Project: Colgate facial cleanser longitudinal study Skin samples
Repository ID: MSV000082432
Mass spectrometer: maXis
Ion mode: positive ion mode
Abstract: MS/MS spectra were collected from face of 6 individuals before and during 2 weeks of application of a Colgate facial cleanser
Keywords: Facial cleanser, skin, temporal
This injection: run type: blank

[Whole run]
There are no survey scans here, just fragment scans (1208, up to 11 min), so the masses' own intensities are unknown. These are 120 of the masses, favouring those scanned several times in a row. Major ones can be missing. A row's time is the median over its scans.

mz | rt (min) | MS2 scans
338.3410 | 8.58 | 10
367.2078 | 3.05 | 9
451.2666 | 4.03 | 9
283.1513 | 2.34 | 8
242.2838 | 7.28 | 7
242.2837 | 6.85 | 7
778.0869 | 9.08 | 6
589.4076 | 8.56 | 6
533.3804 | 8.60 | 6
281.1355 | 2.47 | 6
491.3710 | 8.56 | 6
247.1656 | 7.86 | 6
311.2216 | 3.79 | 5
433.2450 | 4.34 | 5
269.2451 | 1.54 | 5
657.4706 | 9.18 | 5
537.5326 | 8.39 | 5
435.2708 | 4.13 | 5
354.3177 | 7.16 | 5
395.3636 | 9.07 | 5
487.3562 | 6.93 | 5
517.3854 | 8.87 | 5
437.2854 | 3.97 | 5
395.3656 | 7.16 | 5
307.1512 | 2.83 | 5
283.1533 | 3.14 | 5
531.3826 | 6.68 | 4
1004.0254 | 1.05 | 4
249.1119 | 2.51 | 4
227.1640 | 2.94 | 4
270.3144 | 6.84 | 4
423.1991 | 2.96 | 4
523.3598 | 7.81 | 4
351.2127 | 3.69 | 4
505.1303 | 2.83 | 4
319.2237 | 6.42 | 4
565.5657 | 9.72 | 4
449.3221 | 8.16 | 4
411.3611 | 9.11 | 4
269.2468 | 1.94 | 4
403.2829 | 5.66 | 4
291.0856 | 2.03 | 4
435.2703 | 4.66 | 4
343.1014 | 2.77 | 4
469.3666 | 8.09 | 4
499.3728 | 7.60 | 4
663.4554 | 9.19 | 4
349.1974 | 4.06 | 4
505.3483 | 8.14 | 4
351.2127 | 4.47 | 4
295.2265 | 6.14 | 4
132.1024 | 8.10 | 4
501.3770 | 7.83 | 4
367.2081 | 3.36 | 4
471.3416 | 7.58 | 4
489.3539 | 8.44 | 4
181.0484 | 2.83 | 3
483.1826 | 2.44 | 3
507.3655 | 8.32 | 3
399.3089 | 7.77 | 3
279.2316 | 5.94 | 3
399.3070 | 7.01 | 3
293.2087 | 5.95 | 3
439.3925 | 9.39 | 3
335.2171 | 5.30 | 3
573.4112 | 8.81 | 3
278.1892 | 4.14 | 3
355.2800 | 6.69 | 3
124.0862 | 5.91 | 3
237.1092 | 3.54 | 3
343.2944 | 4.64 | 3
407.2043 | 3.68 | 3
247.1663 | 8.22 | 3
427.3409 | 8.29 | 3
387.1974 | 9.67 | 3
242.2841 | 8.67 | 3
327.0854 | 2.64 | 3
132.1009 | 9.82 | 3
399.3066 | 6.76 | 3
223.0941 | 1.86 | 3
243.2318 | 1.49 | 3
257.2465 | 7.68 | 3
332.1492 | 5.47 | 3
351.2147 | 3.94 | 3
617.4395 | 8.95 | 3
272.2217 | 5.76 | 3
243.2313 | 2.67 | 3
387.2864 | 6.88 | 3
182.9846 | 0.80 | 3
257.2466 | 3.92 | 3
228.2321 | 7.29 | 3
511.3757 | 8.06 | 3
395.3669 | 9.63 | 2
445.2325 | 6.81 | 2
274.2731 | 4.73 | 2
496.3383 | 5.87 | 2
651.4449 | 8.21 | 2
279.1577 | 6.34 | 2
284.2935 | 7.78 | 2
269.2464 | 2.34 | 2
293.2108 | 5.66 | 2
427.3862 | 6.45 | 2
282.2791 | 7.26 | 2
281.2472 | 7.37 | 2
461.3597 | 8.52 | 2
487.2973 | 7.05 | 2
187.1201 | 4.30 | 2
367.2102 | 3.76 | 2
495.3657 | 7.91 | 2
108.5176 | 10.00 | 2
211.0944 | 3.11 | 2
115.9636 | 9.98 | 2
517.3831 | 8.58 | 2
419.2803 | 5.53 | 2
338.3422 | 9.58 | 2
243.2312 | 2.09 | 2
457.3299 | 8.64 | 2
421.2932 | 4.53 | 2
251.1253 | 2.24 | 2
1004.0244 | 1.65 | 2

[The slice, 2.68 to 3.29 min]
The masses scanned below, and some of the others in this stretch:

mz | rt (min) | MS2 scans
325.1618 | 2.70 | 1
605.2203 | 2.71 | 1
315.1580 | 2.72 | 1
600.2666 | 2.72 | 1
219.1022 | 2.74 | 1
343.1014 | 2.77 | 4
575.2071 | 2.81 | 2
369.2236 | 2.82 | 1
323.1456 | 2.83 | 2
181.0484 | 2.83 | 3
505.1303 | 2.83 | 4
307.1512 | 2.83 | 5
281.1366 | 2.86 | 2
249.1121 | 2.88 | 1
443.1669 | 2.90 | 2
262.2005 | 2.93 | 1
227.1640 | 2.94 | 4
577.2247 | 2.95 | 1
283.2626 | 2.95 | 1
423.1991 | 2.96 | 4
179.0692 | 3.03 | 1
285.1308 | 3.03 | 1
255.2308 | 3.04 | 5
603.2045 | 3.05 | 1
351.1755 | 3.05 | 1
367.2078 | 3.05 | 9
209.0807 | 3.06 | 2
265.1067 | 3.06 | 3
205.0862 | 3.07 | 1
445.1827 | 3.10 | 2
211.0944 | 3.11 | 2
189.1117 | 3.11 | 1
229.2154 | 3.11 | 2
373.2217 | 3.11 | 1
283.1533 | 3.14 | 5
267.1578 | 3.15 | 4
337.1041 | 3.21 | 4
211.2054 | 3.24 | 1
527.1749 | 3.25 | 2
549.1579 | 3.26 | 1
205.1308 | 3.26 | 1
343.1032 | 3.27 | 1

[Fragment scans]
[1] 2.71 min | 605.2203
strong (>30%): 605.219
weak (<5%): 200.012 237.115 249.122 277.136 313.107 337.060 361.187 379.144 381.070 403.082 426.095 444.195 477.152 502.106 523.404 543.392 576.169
Tentative composition C28H38NaO13+. A better scan would help confirm this.

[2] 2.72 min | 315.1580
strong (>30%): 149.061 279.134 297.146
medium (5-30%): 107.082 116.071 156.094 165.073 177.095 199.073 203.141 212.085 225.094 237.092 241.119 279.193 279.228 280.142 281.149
Tentative composition C19H23O4+. A better scan would help confirm this. Much of the strong signal is not assigned to this ion.

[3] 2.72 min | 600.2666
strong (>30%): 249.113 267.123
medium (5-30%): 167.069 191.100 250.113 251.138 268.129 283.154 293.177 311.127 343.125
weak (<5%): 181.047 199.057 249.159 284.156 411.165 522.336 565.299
Assigned product ions: 267.123 C14H19O5+, 249.113 C14H17O4+. Tentatively Lyoniresinol 9'-glucoside, COc1cc(C2c3c(cc(OC)c(O)c3OC)CC(CO)C2COC2OC(CO)C(O)C(O)C2O)cc(OC)c1O or a related isomer (C28H38O13, [M+NH4]+). (p = 0.54) Likely class: Lignan glycosides.

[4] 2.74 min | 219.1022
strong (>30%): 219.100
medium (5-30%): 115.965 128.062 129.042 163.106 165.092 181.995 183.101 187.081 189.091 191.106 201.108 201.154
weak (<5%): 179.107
The ion is C13H15O3+. A better scan would help confirm this.

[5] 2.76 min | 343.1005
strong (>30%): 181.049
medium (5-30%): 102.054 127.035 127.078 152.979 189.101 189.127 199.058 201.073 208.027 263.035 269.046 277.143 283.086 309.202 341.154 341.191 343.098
The ion is C15H19O9+. A better scan would help confirm this.

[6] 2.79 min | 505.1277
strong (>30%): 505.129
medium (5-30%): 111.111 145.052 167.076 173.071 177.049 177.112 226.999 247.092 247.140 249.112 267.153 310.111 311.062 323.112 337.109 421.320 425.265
Tentative composition C22H26NaO12+. A better scan would help confirm this.

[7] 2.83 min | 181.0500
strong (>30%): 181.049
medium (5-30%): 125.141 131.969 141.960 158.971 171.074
Tentative composition C9H9O4+. A better scan would help confirm this.

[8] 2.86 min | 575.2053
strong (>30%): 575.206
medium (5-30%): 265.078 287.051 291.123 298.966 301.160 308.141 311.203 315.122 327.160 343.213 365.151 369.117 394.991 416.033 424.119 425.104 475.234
Tentative composition C27H36NaO12+. A better scan would help confirm this. (p = 0.75)

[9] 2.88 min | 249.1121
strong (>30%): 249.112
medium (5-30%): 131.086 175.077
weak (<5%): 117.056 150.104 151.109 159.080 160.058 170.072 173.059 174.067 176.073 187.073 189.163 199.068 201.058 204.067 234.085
Assigned ions: 173.059 C11H9O2+, 159.080 C11H11O+, 131.086 C10H11+. Tentative composition C14H17O4+.

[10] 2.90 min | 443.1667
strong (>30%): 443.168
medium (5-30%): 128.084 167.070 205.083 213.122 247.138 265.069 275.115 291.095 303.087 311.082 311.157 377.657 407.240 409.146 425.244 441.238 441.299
Tentative composition C22H28NaO8+. A better scan would help confirm this.

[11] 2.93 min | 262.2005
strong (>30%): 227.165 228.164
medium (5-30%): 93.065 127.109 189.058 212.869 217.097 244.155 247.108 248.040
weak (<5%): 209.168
Tentative composition C13H28NO4+. (p = 0.65)

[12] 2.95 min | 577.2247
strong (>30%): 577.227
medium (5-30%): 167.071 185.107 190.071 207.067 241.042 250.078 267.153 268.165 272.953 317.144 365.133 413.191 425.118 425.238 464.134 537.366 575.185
Tentative composition C27H38NaO12+. A better scan would help confirm this.

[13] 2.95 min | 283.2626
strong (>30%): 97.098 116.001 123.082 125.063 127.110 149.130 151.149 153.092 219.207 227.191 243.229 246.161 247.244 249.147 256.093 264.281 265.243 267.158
Tentative composition C18H35O2+. Much of the strong signal is not assigned to this ion.

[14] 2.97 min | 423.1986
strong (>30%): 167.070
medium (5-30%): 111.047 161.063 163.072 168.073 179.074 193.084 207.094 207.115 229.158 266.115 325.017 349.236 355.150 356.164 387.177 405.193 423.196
Assigned product ions: 405.193 C22H29O7+, 387.177 C22H27O6+, 167.070 C9H11O3+. Tentative composition C22H31O8+. (p = 0.57).
Ranked candidates for C22H30O8 [M+H]+: 38% 5,5'-Dimethoxysecoisolariciresinol, COc1cc(CC(CO)C(CO)Cc2cc(OC)c(O)c(OC)c2)cc(OC)c1O | 62% not listed

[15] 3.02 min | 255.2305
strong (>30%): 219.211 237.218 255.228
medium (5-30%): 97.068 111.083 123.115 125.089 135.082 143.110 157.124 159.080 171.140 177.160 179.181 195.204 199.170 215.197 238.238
Fragments: 219.211 C16H27+, 199.170 C12H23O2+, 123.115 C9H15+. Tentative composition C16H31O2+.

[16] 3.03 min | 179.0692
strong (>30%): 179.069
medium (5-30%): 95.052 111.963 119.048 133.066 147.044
Assigned product ions: 147.044 C9H7O2+, 119.048 C8H7O+. Likely formula C10H10O3 ([M+H]+, ion C10H11O3+). (p = 0.89).
Ranked candidates for C10H10O3 [M+H]+: 26% 3-methoxy-3-phenylprop-2-enoic acid, COC(=CC(=O)O)c1ccccc1 | 18% Methyl 4-hydroxycinnamate, COC(=O)C=Cc1ccc(O)cc1 | 4% Coniferyl aldehyde, COc1cc(C=CC=O)ccc1O | 52% not listed

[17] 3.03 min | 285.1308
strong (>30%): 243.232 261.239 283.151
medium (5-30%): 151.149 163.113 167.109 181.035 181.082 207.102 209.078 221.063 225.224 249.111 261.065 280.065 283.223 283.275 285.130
Tentative composition C12H22NaO6+. Another ion of the same compound would help confirm this. Much of the strong signal is not assigned to this ion.

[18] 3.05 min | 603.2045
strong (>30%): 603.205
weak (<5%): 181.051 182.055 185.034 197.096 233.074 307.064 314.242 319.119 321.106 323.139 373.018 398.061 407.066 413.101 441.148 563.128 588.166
Tentative composition C28H36NaO13+. A better scan would help confirm this.

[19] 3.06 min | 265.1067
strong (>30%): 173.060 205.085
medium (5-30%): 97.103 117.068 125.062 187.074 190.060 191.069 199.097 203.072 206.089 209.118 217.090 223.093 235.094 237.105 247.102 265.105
The ion is C14H17O5+. A better scan would help confirm this. (p = 0.93)

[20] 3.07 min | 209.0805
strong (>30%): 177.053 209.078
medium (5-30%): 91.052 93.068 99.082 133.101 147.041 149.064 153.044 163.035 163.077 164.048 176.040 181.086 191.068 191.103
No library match. No formula scored well. Mass differences fit CO to 181.086, CH4O to 177.053. Low-mass fragments fit 133.101 C10H13+.

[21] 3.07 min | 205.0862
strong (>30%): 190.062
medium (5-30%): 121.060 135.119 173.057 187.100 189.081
Tentative composition C12H13O3+. (p = 0.65).
Ranked candidates for C12H12O3 [M+H]+: 16% 5,8-dimethoxynaphthalen-1-ol, COc1ccc(OC)c2c(O)cccc12 | 8% 1-Naphthalenol, 4,8-dimethoxy-, COc1ccc(O)c2c(OC)cccc12 | 4% 1,8-dimethoxynaphthalen-2-ol, COc1cccc2ccc(O)c(OC)c12 | 72% not listed

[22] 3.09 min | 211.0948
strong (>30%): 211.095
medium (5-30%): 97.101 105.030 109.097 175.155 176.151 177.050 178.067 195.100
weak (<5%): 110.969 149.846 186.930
The ion is C9H16NaO4+. A better scan would help confirm this.

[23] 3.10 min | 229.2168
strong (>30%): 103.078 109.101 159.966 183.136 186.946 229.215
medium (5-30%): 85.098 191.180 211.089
Tentative composition C14H29O2+.

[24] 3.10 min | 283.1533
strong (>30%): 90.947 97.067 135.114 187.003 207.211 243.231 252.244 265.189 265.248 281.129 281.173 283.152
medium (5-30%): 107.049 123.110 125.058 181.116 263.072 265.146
Tentative composition C15H23O5+. A better scan would help confirm this. Much of the strong signal is not assigned to this ion.

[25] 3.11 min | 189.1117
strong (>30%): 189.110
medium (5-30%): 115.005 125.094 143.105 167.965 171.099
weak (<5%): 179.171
Likely formula C9H16O4 ([M+H]+, ion C9H17O4+).

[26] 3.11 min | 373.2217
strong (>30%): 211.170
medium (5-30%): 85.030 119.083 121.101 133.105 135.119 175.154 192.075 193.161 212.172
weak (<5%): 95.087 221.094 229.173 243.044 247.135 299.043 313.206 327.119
Likely formula C19H32O7 ([M+H]+, ion C19H33O7+). A better scan would help confirm this. (p = 0.84)

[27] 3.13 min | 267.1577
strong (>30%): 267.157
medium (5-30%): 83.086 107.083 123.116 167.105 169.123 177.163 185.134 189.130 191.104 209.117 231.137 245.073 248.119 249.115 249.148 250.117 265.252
The ion is C15H23O4+. A better scan would help confirm this.

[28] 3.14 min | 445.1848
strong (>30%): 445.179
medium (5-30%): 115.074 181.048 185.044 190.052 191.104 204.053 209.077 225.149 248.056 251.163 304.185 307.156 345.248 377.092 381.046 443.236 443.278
Tentative composition C22H30NaO8+. A better scan would help confirm this.

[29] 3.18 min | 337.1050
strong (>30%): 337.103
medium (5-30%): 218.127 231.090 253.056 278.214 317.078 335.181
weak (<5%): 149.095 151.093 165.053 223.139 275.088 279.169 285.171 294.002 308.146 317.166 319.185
The ion is C18H18NaO5+. Another ion of the same compound would help confirm this.

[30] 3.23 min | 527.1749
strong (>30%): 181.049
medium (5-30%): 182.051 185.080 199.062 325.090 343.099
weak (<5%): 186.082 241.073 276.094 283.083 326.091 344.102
Assigned product ions: 343.099 C15H19O9+, 325.090 C15H17O8+, 185.080 C9H13O4+, 181.049 C9H9O4+. Tentatively COc1cc(C(=O)OCC2OC(Oc3cc(OC)c(OC)c(OC)c3)C(O)C(O)C2O)cc(OC)c1O or a related isomer (C24H30O13, [M+H]+). (p = 0.53). Likely class: Tannins.
Ranked candidates for C24H30O13 [M+H]+: 12% COc1cc(C(=O)OCC2OC(Oc3cc(OC)c(OC)c(OC)c3)C(O)C(O)C2O)cc(OC)c1O | 4% COc1cc(OC)c(OC2OC(COC(=O)c3cc(OC)c(O)c(OC)c3)C(O)C(O)C2O)c(OC)c1 (in silico) | 84% not listed

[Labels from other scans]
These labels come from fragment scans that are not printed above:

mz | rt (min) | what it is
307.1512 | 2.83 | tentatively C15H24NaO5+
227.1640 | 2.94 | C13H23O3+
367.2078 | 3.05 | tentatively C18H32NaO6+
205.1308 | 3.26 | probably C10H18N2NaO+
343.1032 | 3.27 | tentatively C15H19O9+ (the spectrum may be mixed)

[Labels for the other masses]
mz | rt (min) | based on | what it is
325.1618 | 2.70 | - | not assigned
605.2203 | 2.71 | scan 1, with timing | probably [M+Na]+ of the molecule that gives 600.2666 (tentatively Lyoniresinol 9'-glucoside or an isomer)
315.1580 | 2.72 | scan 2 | tentatively C19H23O4+ (the spectrum may be mixed)
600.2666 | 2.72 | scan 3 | tentatively Lyoniresinol 9'-glucoside or an isomer, C28H38O13 [M+NH4]+
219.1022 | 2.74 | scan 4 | probably C13H15O3+
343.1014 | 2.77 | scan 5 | probably C15H19O9+
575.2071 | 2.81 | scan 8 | tentatively C27H36NaO12+
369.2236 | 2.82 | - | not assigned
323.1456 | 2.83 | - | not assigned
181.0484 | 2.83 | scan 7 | tentatively C9H9O4+
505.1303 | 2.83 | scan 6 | tentatively C22H26NaO12+
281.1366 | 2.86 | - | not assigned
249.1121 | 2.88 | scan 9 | tentatively C14H17O4+
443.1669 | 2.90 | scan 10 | tentatively C22H28NaO8+
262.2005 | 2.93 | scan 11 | tentatively C13H28NO4+
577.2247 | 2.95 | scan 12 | tentatively C27H38NaO12+
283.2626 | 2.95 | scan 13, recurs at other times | tentatively C18H35O2+ (the spectrum may be mixed) (perhaps background, or a peak's tail)
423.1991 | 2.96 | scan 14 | tentatively C22H31O8+
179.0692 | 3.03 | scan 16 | probably C10H10O3 [M+H]+
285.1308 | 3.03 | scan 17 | tentatively C12H22NaO6+ (the spectrum may be mixed)
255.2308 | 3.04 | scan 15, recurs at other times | tentatively C16H31O2+ (perhaps background, or a peak's tail)
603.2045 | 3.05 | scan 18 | tentatively C28H36NaO13+
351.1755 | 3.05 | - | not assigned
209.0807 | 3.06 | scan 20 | not assigned
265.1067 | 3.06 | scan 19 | probably C14H17O5+
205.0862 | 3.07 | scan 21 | tentatively C12H13O3+
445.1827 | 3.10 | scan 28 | tentatively C22H30NaO8+
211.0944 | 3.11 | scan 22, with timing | probably [M+Na]+ of the molecule that gives 189.1117 (C9H16O4)
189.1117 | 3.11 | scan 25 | probably C9H16O4 [M+H]+
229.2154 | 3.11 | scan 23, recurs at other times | tentatively C14H29O2+ (perhaps background, or a peak's tail)
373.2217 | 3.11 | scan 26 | probably C19H32O7 [M+H]+
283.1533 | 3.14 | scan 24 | tentatively C15H23O5+ (the spectrum may be mixed)
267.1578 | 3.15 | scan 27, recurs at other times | probably C15H23O4+ (perhaps background, or a peak's tail)
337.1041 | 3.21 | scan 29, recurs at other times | probably C18H18NaO5+ (perhaps background, or a peak's tail)
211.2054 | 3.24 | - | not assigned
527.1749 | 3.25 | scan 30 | tentatively COc1cc(C(=O)OCC2OC(Oc3cc(OC)c(OC)c(OC)c3)C(O)C(O)C2O)cc(OC)c1O or an isomer, C24H30O13 [M+H]+
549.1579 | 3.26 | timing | probably [M+Na]+ of the molecule that gives 527.1749 (C24H30O13)

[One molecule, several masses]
- At 2.72 min, 2 masses probably come from one molecule, tentatively Lyoniresinol 9'-glucoside or an isomer (C28H38O13): 600.2666 [M+NH4]+ and 605.2203 [M+Na]+.
- At 3.11 min, 2 masses probably come from one molecule, C9H16O4: 189.1117 [M+H]+ and 211.0944 [M+Na]+.
- At 3.25 min, 2 masses probably come from one molecule, tentatively COc1cc(C(=O)OCC2OC(Oc3cc(OC)c(OC)c(OC)c3)C(O)C(O)C2O)cc(OC)c1O or an isomer (C24H30O13): 527.1749 [M+H]+ and 549.1579 [M+Na]+.